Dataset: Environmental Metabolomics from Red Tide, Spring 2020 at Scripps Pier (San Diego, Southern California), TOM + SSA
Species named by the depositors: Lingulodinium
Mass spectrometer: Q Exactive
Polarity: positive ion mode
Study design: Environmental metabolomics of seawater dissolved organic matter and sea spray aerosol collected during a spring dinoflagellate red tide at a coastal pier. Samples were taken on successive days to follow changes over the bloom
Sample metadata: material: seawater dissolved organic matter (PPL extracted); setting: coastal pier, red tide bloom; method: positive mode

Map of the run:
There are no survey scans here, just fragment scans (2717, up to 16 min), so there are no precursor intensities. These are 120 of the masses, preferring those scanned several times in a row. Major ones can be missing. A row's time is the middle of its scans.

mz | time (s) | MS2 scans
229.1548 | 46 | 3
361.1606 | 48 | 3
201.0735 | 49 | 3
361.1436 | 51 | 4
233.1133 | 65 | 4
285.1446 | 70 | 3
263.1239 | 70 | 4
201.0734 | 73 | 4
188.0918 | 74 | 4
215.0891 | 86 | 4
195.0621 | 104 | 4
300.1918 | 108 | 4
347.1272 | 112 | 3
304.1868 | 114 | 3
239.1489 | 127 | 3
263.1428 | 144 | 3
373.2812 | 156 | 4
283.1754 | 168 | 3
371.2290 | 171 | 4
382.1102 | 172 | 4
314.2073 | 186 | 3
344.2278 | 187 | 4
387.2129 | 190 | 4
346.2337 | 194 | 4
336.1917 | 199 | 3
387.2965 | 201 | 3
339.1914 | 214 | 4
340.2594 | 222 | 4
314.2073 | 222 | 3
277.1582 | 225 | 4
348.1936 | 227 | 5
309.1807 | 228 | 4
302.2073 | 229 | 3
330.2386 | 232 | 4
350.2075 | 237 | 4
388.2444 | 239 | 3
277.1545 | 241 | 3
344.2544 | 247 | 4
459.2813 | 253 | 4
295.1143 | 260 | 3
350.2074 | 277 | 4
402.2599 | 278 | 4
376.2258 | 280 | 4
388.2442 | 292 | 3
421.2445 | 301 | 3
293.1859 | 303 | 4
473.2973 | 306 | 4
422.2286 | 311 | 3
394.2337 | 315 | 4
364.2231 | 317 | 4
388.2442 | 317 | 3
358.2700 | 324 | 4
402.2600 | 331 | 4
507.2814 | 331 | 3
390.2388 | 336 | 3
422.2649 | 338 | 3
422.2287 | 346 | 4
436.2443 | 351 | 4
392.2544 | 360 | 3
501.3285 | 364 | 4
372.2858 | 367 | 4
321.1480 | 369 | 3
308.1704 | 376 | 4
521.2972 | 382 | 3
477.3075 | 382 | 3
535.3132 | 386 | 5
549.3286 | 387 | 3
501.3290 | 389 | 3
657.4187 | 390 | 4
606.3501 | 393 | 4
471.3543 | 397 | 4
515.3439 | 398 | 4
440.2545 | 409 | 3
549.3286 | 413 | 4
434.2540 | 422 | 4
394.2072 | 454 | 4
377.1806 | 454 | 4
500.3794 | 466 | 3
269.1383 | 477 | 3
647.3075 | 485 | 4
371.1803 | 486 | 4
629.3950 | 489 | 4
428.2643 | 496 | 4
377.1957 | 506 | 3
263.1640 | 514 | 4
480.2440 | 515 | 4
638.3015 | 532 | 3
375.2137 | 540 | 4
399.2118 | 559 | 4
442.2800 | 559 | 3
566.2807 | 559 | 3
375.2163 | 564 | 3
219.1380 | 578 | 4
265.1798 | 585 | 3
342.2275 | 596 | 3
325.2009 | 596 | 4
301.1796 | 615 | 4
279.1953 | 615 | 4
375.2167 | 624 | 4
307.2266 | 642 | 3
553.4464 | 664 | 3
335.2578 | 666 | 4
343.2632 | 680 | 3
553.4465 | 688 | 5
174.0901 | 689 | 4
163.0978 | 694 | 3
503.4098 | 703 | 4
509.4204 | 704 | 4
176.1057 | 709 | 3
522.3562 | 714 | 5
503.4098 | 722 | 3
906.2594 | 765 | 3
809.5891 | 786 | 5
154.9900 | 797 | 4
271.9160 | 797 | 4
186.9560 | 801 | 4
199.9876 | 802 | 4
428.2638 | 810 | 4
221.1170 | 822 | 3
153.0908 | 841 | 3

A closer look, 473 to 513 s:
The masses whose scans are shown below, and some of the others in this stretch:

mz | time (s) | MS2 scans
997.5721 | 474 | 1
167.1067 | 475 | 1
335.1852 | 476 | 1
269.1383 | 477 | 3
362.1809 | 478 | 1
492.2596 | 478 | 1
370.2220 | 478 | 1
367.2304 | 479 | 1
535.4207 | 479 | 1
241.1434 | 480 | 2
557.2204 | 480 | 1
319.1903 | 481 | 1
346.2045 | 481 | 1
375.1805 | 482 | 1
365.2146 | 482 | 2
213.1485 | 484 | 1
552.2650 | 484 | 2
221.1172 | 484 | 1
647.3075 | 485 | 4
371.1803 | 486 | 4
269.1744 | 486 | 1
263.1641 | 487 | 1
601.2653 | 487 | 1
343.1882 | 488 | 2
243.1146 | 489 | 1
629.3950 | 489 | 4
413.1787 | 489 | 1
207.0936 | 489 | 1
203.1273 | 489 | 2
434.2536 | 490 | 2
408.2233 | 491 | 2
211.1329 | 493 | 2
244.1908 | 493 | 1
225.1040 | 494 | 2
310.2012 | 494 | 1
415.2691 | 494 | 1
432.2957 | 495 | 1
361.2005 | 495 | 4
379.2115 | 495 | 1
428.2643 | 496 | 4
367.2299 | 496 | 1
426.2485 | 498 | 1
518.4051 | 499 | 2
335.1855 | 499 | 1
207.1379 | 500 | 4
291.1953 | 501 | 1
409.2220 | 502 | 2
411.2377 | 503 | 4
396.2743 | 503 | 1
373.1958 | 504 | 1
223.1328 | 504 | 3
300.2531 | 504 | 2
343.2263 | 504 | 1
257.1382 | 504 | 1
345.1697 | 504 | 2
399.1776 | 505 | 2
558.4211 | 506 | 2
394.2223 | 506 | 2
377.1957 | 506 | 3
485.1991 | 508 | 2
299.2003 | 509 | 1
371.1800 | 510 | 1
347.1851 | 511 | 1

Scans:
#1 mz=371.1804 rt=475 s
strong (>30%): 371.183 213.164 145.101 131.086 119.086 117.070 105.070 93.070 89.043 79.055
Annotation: Small ions: 145.101 C11H13+, 131.086 C10H11+, 119.086 C9H11+, 117.070 C9H9+, 105.070 C8H9+, 93.070 C7H9+. Formula: undetermined. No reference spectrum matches.

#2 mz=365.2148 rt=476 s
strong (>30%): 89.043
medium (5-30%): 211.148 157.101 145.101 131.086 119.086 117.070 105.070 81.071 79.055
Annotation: Tentative formulas, best first: C21H33O3S+ 0.83. Under C21H33O3S+: fragments: 211.148 C16H19+, 157.101 C12H13+, 145.101 C11H13+, 131.086 C10H11+, 119.086 C9H11+, 117.070 C9H9+, 105.070 C8H9+, 89.043 C4H9S+, 81.071 C6H9+, 79.055 C6H7+. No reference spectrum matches.

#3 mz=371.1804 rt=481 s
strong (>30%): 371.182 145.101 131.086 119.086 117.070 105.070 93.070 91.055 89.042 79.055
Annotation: Small ions: 145.101 C11H13+, 131.086 C10H11+, 119.086 C9H11+, 117.070 C9H9+, 105.070 C8H9+, 93.070 C7H9+, 91.055 C7H7+, 79.055 C6H7+. Commonly read as 91.055 (benzyl or tropylium), though other structures fit. Tentative formulas, best first: C20H32ClO2S+ 0.19. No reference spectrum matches.

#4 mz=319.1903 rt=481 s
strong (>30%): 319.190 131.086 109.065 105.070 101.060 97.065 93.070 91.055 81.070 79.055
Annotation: Likely formula C19H26O4 ([M+H]+, ion C19H27O4+).
Annotated peaks: 319.190 = C19H27O4+ (precursor); 131.086 = C10H11+; 109.065 = C7H9O+; 105.070 = C8H9+; 101.060 = C5H9O2+; 97.065 = C6H9O+; 93.070 = C7H9+; 91.055 = C7H7+; 81.070 = C6H9+; 79.055 = C6H7+

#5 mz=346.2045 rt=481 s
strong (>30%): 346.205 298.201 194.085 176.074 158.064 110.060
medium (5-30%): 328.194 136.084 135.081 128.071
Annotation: Best ion formula, uncertain: C17H32NO4S+.
Annotated peaks: 346.205 = C17H32NO4S+ (precursor); 328.194 = C17H30NO3S+ loss of H2O; 298.201 = C16H28NO4+ loss of CH4S; 194.085 = C7H16NO3S+; 176.074 = C7H14NO2S+; 158.064 = C7H12NOS+; 135.081 = C9H11O+; 128.071 = C6H10NO2+; 110.060 = C6H8NO+

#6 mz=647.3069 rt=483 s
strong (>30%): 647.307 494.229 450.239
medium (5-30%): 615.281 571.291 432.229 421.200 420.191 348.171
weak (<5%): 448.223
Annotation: Likely formula C35H42N4O8 ([M+H]+, ion C35H43N4O8+).
Annotated peaks: 647.307 = C35H43N4O8+ (precursor); 615.281 = C34H39N4O7+ loss of CH4O; 571.291 = C33H39N4O5+ loss of C2H4O3; 494.229 = C27H32N3O6+; 450.239 = C26H32N3O4+; 448.223 = C26H30N3O4+; 432.229 = C26H30N3O3+; 420.191 = C24H26N3O4+; 348.171 = C21H22N3O2+

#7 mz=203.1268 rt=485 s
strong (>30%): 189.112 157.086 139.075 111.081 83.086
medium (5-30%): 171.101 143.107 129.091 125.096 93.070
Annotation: Likely formula C10H18O4 ([M+H]+, ion C10H19O4+).
Annotated peaks: 189.112 = C9H17O4+ loss of CH2; 171.101 = C9H15O3+ loss of CH4O; 157.086 = C8H13O3+ loss of C2H6O; 143.107 = C8H15O2+ loss of C2H4O2; 139.075 = C8H11O2+; 129.091 = C7H13O2+ loss of C3H6O2; 125.096 = C8H13O+ loss of C2H6O3; 111.081 = C7H11O+ loss of C3H8O3; 93.070 = C7H9+; 83.086 = C6H11+
Candidates for C10H18O4 [M+H]+, with the chance of each: 8-ethoxy-8-oxooctanoic acid, CCOC(=O)CCCCCCC(=O)O, p=18%; Dimethyl suberate, COC(=O)CCCCCCC(=O)OC, p=13%; Sebacic acid, O=C(O)CCCCCCCCC(=O)O, p=9%; COC(=O)CCCCCCCC(=O)O, p=8%; not listed, p=52%

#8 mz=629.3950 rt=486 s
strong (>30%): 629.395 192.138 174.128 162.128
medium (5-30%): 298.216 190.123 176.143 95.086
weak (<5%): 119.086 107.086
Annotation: Small ions: 174.128 C12H16N+, 162.128 C11H16N+, 119.086 C9H11+, 107.086 C8H11+, 95.086 C7H11+. Tentative formulas, best first: C39H53N2O5+ 0.43. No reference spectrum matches.

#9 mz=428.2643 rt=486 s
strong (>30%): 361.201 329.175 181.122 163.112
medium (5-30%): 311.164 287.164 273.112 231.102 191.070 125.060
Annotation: Likely formula C22H34O7 ([M+NH4]+, ion C22H38NO7+).
Annotated peaks: 361.201 = C21H29O5+; 329.175 = C20H25O4+; 311.164 = C20H23O3+; 231.102 = C14H15O3+; 191.070 = C11H11O3+; 181.122 = C11H17O2+; 163.112 = C11H15O+; 125.060 = C7H9O2+

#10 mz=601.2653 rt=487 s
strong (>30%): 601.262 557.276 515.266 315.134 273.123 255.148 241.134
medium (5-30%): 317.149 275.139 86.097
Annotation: Likely formula C33H36N4O7 ([M+H]+, ion C33H37N4O7+).
Annotated peaks: 601.262 = C33H37N4O7+ (precursor); 557.276 = C32H37N4O5+ loss of CO2; 515.266 = C30H35N4O4+ loss of C3H2O3; 317.149 = C17H21N2O4+; 315.134 = C17H19N2O4+; 275.139 = C15H19N2O3+; 273.123 = C15H17N2O3+; 241.134 = C15H17N2O+; 86.097 = C5H12N+

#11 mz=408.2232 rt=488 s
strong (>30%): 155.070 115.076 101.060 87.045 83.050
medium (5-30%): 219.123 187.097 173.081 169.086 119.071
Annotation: Likely formula C18H30O9 ([M+NH4]+, ion C18H34NO9+).
Annotated peaks: 219.123 = C10H19O5+; 187.097 = C9H15O4+; 173.081 = C8H13O4+; 169.086 = C9H13O3+; 155.070 = C8H11O3+; 119.071 = C5H11O3+; 115.076 = C6H11O2+; 101.060 = C5H9O2+; 87.045 = C4H7O2+; 83.050 = C5H7O+

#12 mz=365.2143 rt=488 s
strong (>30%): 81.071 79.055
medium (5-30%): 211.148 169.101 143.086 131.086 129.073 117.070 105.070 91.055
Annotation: Small ions: 143.086 C11H11+, 131.086 C10H11+, 117.070 C9H9+, 105.070 C8H9+, 91.055 C7H7+. Formula: undetermined. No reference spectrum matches.

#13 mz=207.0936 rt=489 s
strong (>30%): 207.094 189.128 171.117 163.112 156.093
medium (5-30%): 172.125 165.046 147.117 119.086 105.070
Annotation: The ion is C13H16Cl+. Another ion of the same compound would help confirm this.
Annotated peaks: 207.094 = C13H16Cl+ (precursor); 172.125 = C13H16+•; 171.117 = C13H15+ loss of HCl; 165.046 = C10H10Cl+ loss of C3H6; 147.117 = C11H15+ loss of C2HCl; 119.086 = C9H11+ loss of C4H5Cl; 105.070 = C8H9+

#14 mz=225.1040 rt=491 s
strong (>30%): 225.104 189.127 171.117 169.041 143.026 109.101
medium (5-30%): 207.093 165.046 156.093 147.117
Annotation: Likely formula C13H17ClO ([M+H]+, ion C13H18ClO+).
Annotated peaks: 225.104 = C13H18ClO+ (precursor); 207.093 = C13H16Cl+ loss of H2O; 189.127 = C13H17O+ loss of HCl; 171.117 = C13H15+; 169.041 = C9H10ClO+ loss of C4H8; 165.046 = C10H10Cl+ loss of C3H8O; 147.117 = C11H15+ loss of C2H3ClO; 143.026 = C7H8ClO+ loss of C6H10; 109.101 = C8H13+

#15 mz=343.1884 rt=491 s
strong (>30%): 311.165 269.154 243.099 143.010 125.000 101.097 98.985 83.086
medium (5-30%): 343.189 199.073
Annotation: Tentatively bis(2-butoxyethyl) 2-hydroxyethyl phosphate, CCCCOCCOP(=O)(OCCO)OCCOCCCC (C14H31O7P, [M+H]+). Likely class: Organic phosphoric acids and derivatives.
Annotated peaks: 343.189 = C14H32O7P+ (precursor); 243.099 = C8H20O6P+; 199.073 = C6H16O5P+; 143.010 = C2H8O5P+; 125.000 = C2H6O4P+; 101.097 = C6H13O+; 98.985 = H4O4P+; 83.086 = C6H11+
Candidates for C14H31O7P [M+H]+, with the chance of each: bis(2-butoxyethyl) 2-hydroxyethyl phosphate, CCCCOCCOP(=O)(OCCO)OCCOCCCC, p=58%; CCCCOCCOCCOP(=O)(O)OCCOCCCC (in silico), p=5%; not listed, p=37%

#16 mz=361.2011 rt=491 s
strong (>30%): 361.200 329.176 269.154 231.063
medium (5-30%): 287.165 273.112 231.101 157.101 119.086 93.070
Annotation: Neutral losses: CH4O to 329.176. Small ions: 157.101 C12H13+, 119.086 C9H11+, 93.070 C7H9+. Formula: undetermined. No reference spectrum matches.

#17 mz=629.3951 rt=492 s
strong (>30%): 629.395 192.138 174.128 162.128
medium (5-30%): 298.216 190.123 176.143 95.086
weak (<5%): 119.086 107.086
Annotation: Small ions: 174.128 C12H16N+, 162.128 C11H16N+, 119.086 C9H11+, 107.086 C8H11+, 95.086 C7H11+. Tentative formulas, best first: C39H53N2O5+ 0.43. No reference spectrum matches.

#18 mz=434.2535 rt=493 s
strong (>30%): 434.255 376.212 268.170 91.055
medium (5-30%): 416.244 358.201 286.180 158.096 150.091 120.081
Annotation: Likely formula C24H35NO6 ([M+H]+, ion C24H36NO6+).
Annotated peaks: 434.255 = C24H36NO6+ (precursor); 416.244 = C24H34NO5+ loss of H2O; 376.212 = C21H30NO5+ loss of C3H6O; 358.201 = C21H28NO4+ loss of C3H8O2; 286.180 = C18H24NO2+; 268.170 = C18H22NO+; 158.096 = C11H12N+; 150.091 = C9H12NO+; 91.055 = C7H7+

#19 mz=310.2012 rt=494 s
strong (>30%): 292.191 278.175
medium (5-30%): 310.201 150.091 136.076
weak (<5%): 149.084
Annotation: The ion is C17H28NO4+.
Annotated peaks: 310.201 = C17H28NO4+ (precursor); 292.191 = C17H26NO3+ loss of H2O; 278.175 = C16H24NO3+ loss of CH4O; 150.091 = C9H12NO+; 136.076 = C8H10NO+

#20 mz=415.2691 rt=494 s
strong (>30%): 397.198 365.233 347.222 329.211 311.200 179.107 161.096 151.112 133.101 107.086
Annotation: Likely formula C22H38O7 ([M+H]+, ion C22H39O7+).
Annotated peaks: 365.233 = C21H33O5+; 347.222 = C21H31O4+; 329.211 = C21H29O3+; 311.200 = C21H27O2+; 179.107 = C11H15O2+; 161.096 = C11H13O+; 151.112 = C10H15O+; 133.101 = C10H13+; 107.086 = C8H11+

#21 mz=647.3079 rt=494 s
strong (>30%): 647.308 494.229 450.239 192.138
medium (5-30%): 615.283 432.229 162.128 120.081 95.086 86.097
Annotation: Likely formula C35H42N4O8 ([M+H]+, ion C35H43N4O8+).
Annotated peaks: 647.308 = C35H43N4O8+ (precursor); 615.283 = C34H39N4O7+ loss of CH4O; 494.229 = C27H32N3O6+; 450.239 = C26H32N3O4+; 432.229 = C26H30N3O3+; 192.138 = C12H18NO+; 162.128 = C11H16N+; 95.086 = C7H11+; 86.097 = C5H12N+

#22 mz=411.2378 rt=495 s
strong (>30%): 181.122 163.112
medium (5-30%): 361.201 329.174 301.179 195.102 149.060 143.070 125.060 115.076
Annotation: Likely formula C22H34O7 ([M+H]+, ion C22H35O7+).
Annotated peaks: 361.201 = C21H29O5+; 329.174 = C20H25O4+; 301.179 = C19H25O3+; 195.102 = C11H15O3+; 181.122 = C11H17O2+; 163.112 = C11H15O+; 149.060 = C9H9O2+; 143.070 = C7H11O3+; 125.060 = C7H9O2+; 115.076 = C6H11O2+

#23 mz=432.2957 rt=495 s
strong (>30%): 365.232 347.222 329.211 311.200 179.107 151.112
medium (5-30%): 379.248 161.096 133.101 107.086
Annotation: Elutes with scan 20, and the two masses fit one molecule, C22H38O7, as [M+H]+ there and [M+NH4]+ here. That would make the ion C22H42NO7+.
Annotated peaks: 379.248 = C22H35O5+ loss of 2 H2O + NH3; 365.232 = C21H33O5+; 347.222 = C21H31O4+; 329.211 = C21H29O3+; 179.107 = C11H15O2+; 161.096 = C11H13O+; 151.112 = C10H15O+; 133.101 = C10H13+; 107.086 = C8H11+

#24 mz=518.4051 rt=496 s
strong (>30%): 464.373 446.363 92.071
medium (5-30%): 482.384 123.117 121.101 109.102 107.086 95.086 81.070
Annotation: Likely formula C28H55NO7 ([M+H]+, ion C28H56NO7+).
Annotated peaks: 482.384 = C28H52NO5+ loss of 2 H2O; 464.373 = C28H50NO4+ loss of 3 H2O; 446.363 = C28H48NO3+; 123.117 = C9H15+; 121.101 = C9H13+; 109.102 = C8H13+; 107.086 = C8H11+; 95.086 = C7H11+; 92.071 = C3H10NO2+; 81.070 = C6H9+

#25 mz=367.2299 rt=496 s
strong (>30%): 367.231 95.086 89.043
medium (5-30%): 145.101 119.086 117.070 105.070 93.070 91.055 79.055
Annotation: Best ion formula, uncertain: C21H35O3S+.
Annotated peaks: 367.231 = C21H35O3S+ (precursor); 145.101 = C11H13+; 119.086 = C9H11+; 117.070 = C9H9+; 105.070 = C8H9+; 95.086 = C7H11+; 93.070 = C7H9+; 91.055 = C7H7+; 89.043 = C4H9S+; 79.055 = C6H7+

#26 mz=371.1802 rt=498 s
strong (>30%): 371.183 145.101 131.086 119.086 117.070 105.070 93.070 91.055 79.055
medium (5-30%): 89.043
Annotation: Small ions: 145.101 C11H13+, 131.086 C10H11+, 119.086 C9H11+, 117.070 C9H9+, 105.070 C8H9+, 93.070 C7H9+, 91.055 C7H7+. Commonly read as 91.055 (benzyl or tropylium), though other structures fit. Formula: undetermined. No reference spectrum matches.

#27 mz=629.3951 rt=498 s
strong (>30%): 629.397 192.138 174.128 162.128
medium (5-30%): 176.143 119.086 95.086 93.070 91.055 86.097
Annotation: Small ions: 174.128 C12H16N+, 162.128 C11H16N+, 119.086 C9H11+, 95.086 C7H11+, 93.070 C7H9+, 91.055 C7H7+, 86.097 C5H12N+. Commonly read as 86.097 (leucine or isoleucine immonium), though other structures fit. Tentative formulas, best first: C39H53N2O5+ 0.42. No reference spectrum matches.

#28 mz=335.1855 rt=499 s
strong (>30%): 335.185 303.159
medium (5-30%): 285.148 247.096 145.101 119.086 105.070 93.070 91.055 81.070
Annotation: The ion is C19H27O5+.
Annotated peaks: 335.185 = C19H27O5+ (precursor); 303.159 = C18H23O4+ loss of CH4O; 285.148 = C18H21O3+; 247.096 = C14H15O4+ loss of C5H12O; 145.101 = C11H13+; 119.086 = C9H11+; 105.070 = C8H9+; 93.070 = C7H9+; 91.055 = C7H7+; 81.070 = C6H9+

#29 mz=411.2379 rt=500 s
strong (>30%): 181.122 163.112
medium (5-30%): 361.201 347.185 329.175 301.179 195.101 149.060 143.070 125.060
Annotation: Likely formula C22H34O7 ([M+H]+, ion C22H35O7+).
Annotated peaks: 361.201 = C21H29O5+; 347.185 = C20H27O5+; 329.175 = C20H25O4+; 301.179 = C19H25O3+; 195.101 = C11H15O3+; 181.122 = C11H17O2+; 163.112 = C11H15O+; 149.060 = C9H9O2+; 143.070 = C7H11O3+; 125.060 = C7H9O2+

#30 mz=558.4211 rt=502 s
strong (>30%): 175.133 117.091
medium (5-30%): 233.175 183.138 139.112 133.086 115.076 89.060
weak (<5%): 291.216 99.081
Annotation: Tentatively PPG (9), CC(O)COC(C)COC(C)COC(C)COC(C)COC(C)COC(C)COC(C)COC(C)CO (C27H56O10, [M+NH4]+). Likely class: Organooxygen compounds.
Annotated peaks: 291.216 = C15H31O5+; 233.175 = C12H25O4+; 183.138 = C11H19O2+; 175.133 = C9H19O3+; 139.112 = C9H15O+; 133.086 = C6H13O3+; 117.091 = C6H13O2+; 115.076 = C6H11O2+; 99.081 = C6H11O+; 89.060 = C4H9O2+
Candidates for C27H56O10 [M+NH4]+, with the chance of each: PPG (9), CC(O)COC(C)COC(C)COC(C)COC(C)COC(C)COC(C)COC(C)COC(C)CO, p=65%; not listed, p=35%

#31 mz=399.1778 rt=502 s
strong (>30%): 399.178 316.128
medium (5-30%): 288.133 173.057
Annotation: Best ion formula, uncertain: C21H28NaO6+.
Annotated peaks: 399.178 = C21H28NaO6+ (precursor); 316.128 = C16H21NaO5+•; 288.133 = C15H21NaO4+•; 173.057 = C9H10NaO2+

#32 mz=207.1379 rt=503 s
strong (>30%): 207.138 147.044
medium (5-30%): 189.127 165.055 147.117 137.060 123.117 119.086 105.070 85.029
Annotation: The ion is C13H19O2+.
Annotated peaks: 207.138 = C13H19O2+ (precursor); 189.127 = C13H17O+ loss of H2O; 147.117 = C11H15+ loss of C2H4O2; 137.060 = C8H9O2+ loss of C5H10; 123.117 = C9H15+ loss of C4H4O2; 119.086 = C9H11+ loss of C4H8O2; 105.070 = C8H9+; 85.029 = C4H5O2+

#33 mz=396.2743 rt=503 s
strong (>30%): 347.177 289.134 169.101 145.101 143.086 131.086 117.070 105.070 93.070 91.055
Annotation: Likely formula C22H34O5 ([M+NH4]+, ion C22H38NO5+).
Annotated peaks: 169.101 = C13H13+; 145.101 = C11H13+; 143.086 = C11H11+; 131.086 = C10H11+; 117.070 = C9H9+; 105.070 = C8H9+; 93.070 = C7H9+; 91.055 = C7H7+

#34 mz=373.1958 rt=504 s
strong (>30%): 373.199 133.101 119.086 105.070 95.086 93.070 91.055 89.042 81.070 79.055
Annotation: Small ions: 133.101 C10H13+, 119.086 C9H11+, 105.070 C8H9+, 95.086 C7H11+, 93.070 C7H9+, 91.055 C7H7+, 81.070 C6H9+, 79.055 C6H7+. Commonly read as 91.055 (benzyl or tropylium), though other structures fit. Formula: undetermined. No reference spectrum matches.

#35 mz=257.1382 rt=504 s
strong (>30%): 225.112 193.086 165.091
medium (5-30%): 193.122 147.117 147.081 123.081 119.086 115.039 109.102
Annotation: The ion is C13H21O5+.
Annotated peaks: 225.112 = C12H17O4+ loss of CH4O; 193.122 = C12H17O2+ loss of CH2O2 + H2O; 193.086 = C11H13O3+; 165.091 = C10H13O2+ loss of C3H8O3; 147.117 = C11H15+; 147.081 = C10H11O+; 123.081 = C8H11O+; 119.086 = C9H11+; 115.039 = C5H7O3+; 109.102 = C8H13+

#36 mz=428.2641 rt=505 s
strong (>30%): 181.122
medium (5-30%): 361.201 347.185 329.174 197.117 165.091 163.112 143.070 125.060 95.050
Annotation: Likely formula C22H34O7 ([M+NH4]+, ion C22H38NO7+).
Annotated peaks: 361.201 = C21H29O5+; 347.185 = C20H27O5+; 329.174 = C20H25O4+; 197.117 = C11H17O3+; 181.122 = C11H17O2+; 165.091 = C10H13O2+; 163.112 = C11H15O+; 143.070 = C7H11O3+; 125.060 = C7H9O2+; 95.050 = C6H7O+

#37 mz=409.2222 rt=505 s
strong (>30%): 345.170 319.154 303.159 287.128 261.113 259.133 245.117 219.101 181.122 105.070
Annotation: Best ion formula, uncertain: C22H33O7+.
Annotated peaks: 345.170 = C20H25O5+; 319.154 = C18H23O5+ loss of C4H10O2; 303.159 = C18H23O4+; 261.113 = C15H17O4+; 259.133 = C16H19O3+; 245.117 = C15H17O3+; 219.101 = C13H15O3+; 181.122 = C11H17O2+; 105.070 = C8H9+

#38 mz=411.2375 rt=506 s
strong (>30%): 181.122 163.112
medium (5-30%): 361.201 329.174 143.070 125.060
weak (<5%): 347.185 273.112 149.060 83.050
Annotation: Likely formula C22H34O7 ([M+H]+, ion C22H35O7+).
Annotated peaks: 361.201 = C21H29O5+; 329.174 = C20H25O4+; 181.122 = C11H17O2+; 163.112 = C11H15O+; 143.070 = C7H11O3+; 125.060 = C7H9O2+

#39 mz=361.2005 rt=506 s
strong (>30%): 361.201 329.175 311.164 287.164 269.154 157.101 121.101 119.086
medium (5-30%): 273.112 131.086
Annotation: The ion is C21H29O5+.
Annotated peaks: 361.201 = C21H29O5+ (precursor); 329.175 = C20H25O4+ loss of CH4O; 311.164 = C20H23O3+; 287.164 = C18H23O3+ loss of C3H6O2; 273.112 = C16H17O4+ loss of C5H12O; 269.154 = C18H21O2+ loss of C3H8O3; 157.101 = C12H13+; 131.086 = C10H11+; 121.101 = C9H13+; 119.086 = C9H11+

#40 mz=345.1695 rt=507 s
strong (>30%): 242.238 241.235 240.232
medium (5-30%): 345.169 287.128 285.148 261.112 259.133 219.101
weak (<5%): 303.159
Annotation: The ion is C20H25O5+. Much of the strong signal is not assigned to this ion.

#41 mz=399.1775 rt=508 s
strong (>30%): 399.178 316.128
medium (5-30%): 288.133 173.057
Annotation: Best ion formula, uncertain: C21H28NaO6+.
Annotated peaks: 399.178 = C21H28NaO6+ (precursor); 316.128 = C16H21NaO5+•; 288.133 = C15H21NaO4+•; 173.057 = C9H10NaO2+

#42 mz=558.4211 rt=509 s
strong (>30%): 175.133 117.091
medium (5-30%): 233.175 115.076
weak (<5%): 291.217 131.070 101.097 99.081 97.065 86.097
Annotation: Tentatively PPG (9), CC(O)COC(C)COC(C)COC(C)COC(C)COC(C)COC(C)COC(C)COC(C)CO (C27H56O10, [M+NH4]+).
Annotated peaks: 233.175 = C12H25O4+; 175.133 = C9H19O3+; 117.091 = C6H13O2+; 115.076 = C6H11O2+; 101.097 = C6H13O+; 99.081 = C6H11O+
Candidates for C27H56O10 [M+NH4]+, with the chance of each: PPG (9), CC(O)COC(C)COC(C)COC(C)COC(C)COC(C)COC(C)COC(C)COC(C)CO, p=66%; not listed, p=34%

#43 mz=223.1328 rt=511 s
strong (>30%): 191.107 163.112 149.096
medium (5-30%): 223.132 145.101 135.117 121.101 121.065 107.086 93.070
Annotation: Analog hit: Methyl jasmonate | CCC=CCC1C(=O)CCC1CC(=O)OC | [M+H]+ | delta -2.0157 | -H2. (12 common, 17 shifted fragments) Likely C13H18O3, observed as [M+H]+. Probably two fewer hydrogens (one more ring or double bond); the site is not known. The scaffold is a hypothesis.
Annotated peaks: 223.132 = C13H19O3+ (precursor); 191.107 = C12H15O2+ loss of CH4O; 163.112 = C11H15O+ loss of C2H4O2; 149.096 = C10H13O+ loss of C3H6O2; 145.101 = C11H13+ loss of C2H6O3; 121.101 = C9H13+; 121.065 = C8H9O+; 107.086 = C8H11+; 93.070 = C7H9+

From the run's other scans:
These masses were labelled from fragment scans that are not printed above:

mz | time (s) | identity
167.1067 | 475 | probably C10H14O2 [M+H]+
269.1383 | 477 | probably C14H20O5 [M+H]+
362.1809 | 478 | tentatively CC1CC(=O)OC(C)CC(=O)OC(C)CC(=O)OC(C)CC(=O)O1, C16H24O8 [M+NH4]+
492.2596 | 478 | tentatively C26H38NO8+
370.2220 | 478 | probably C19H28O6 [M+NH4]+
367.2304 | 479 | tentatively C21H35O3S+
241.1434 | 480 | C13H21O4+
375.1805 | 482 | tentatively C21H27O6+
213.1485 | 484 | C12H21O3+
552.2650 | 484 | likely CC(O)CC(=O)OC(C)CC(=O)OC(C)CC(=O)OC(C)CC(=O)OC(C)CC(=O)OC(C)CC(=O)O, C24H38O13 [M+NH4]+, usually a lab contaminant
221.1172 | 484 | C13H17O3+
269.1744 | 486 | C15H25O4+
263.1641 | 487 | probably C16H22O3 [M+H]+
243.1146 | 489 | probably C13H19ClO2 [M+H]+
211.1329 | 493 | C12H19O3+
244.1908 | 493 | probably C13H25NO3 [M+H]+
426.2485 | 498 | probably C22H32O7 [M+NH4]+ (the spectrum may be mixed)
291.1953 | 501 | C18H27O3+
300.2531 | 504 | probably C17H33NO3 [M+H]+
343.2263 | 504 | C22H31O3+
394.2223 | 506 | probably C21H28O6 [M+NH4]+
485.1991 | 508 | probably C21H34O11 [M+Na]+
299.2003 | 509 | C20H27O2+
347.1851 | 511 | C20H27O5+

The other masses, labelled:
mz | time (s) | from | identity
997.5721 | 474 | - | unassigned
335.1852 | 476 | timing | probably [M+H-H2O]+ of the molecule that gives 370.2220 (C19H28O6)
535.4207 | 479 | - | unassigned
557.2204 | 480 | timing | probably [M+Na]+ of the molecule that gives 552.2650 (C24H38O13), usually a lab contaminant
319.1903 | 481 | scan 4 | probably C19H26O4 [M+H]+
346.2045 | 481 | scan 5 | tentatively C17H32NO4S+
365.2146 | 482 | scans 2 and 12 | unassigned
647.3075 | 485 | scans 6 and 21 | probably C35H42N4O8 [M+H]+
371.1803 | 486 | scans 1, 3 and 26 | unassigned
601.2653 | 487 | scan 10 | probably C33H36N4O7 [M+H]+
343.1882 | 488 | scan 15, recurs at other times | tentatively bis(2-butoxyethyl) 2-hydroxyethyl phosphate, C14H31O7P [M+H]+, usually a lab contaminant (perhaps background, or a peak's tail)
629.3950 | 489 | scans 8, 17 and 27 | unassigned
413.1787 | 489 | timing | probably [M+Na]+ of the molecule that gives 408.2233 (C18H30O9)
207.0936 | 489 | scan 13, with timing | probably [M+H-2H2O]+ of the molecule that gives 243.1146 (C13H19ClO2)
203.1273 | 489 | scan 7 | probably C10H18O4 [M+H]+
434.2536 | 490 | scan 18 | probably C24H35NO6 [M+H]+
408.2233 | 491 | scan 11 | probably C18H30O9 [M+NH4]+
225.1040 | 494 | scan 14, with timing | probably [M+H-H2O]+ of the molecule that gives 243.1146 (C13H19ClO2)
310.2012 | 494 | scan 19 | C17H28NO4+
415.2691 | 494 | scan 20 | probably C22H38O7 [M+H]+
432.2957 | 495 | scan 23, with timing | probably [M+NH4]+ of the molecule that gives 415.2691 (C22H38O7)
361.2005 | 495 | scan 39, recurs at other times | C21H29O5+ (perhaps background, or a peak's tail)
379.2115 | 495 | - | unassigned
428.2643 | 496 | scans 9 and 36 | probably C22H34O7 [M+NH4]+
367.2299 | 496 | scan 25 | tentatively C21H35O3S+
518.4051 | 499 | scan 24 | probably C28H55NO7 [M+H]+
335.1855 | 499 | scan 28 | C19H27O5+
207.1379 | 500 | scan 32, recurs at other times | C13H19O2+ (perhaps background, or a peak's tail)
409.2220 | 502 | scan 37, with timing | probably [M+H]+ of the molecule that gives 426.2485 (C22H32O7)
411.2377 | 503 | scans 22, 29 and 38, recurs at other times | probably C22H34O7 [M+H]+ (perhaps background, or a peak's tail)
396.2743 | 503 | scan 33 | probably C22H34O5 [M+NH4]+
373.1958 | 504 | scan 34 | unassigned
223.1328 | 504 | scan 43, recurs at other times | probably C13H18O3 [M+H]+ (perhaps background, or a peak's tail)
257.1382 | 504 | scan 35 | C13H21O5+
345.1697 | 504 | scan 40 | probably C20H25O5+ (the spectrum may be mixed)
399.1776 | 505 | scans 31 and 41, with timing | probably [M+Na]+ of the molecule that gives 394.2223 (C21H28O6)
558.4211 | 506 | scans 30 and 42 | tentatively PPG (9), C27H56O10 [M+NH4]+, usually a lab contaminant
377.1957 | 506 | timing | probably [M+H]+ of the molecule that gives 394.2223 (C21H28O6)
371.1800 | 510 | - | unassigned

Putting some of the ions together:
- At 478 s, 2 masses probably come from one molecule, C19H28O6: 370.2220 [M+NH4]+ and 335.1852 [M+H-H2O]+.
- At 484 s, 2 masses probably come from one molecule, likely CC(O)CC(=O)OC(C)CC(=O)OC(C)CC(=O)OC(C)CC(=O)OC(C)CC(=O)OC(C)CC(=O)O (C24H38O13), usually a lab contaminant: 552.2650 [M+NH4]+ and 557.2204 [M+Na]+.
- At 489 s, 3 masses probably come from one molecule, C13H19ClO2: 243.1146 [M+H]+, 225.1040 [M+H-H2O]+ and 207.0936 [M+H-2H2O]+.
- At 491 s, 2 masses probably come from one molecule, C18H30O9: 408.2233 [M+NH4]+ and 413.1787 [M+Na]+.
- At 494 s, 2 masses probably come from one molecule, C22H38O7: 415.2691 [M+H]+ and 432.2957 [M+NH4]+.
- At 498 s, 2 masses probably come from one molecule, C22H32O7: 426.2485 [M+NH4]+ and 409.2220 [M+H]+.
- At 506 s, 3 masses probably come from one molecule, C21H28O6: 394.2223 [M+NH4]+, 377.1957 [M+H]+ and 399.1776 [M+Na]+.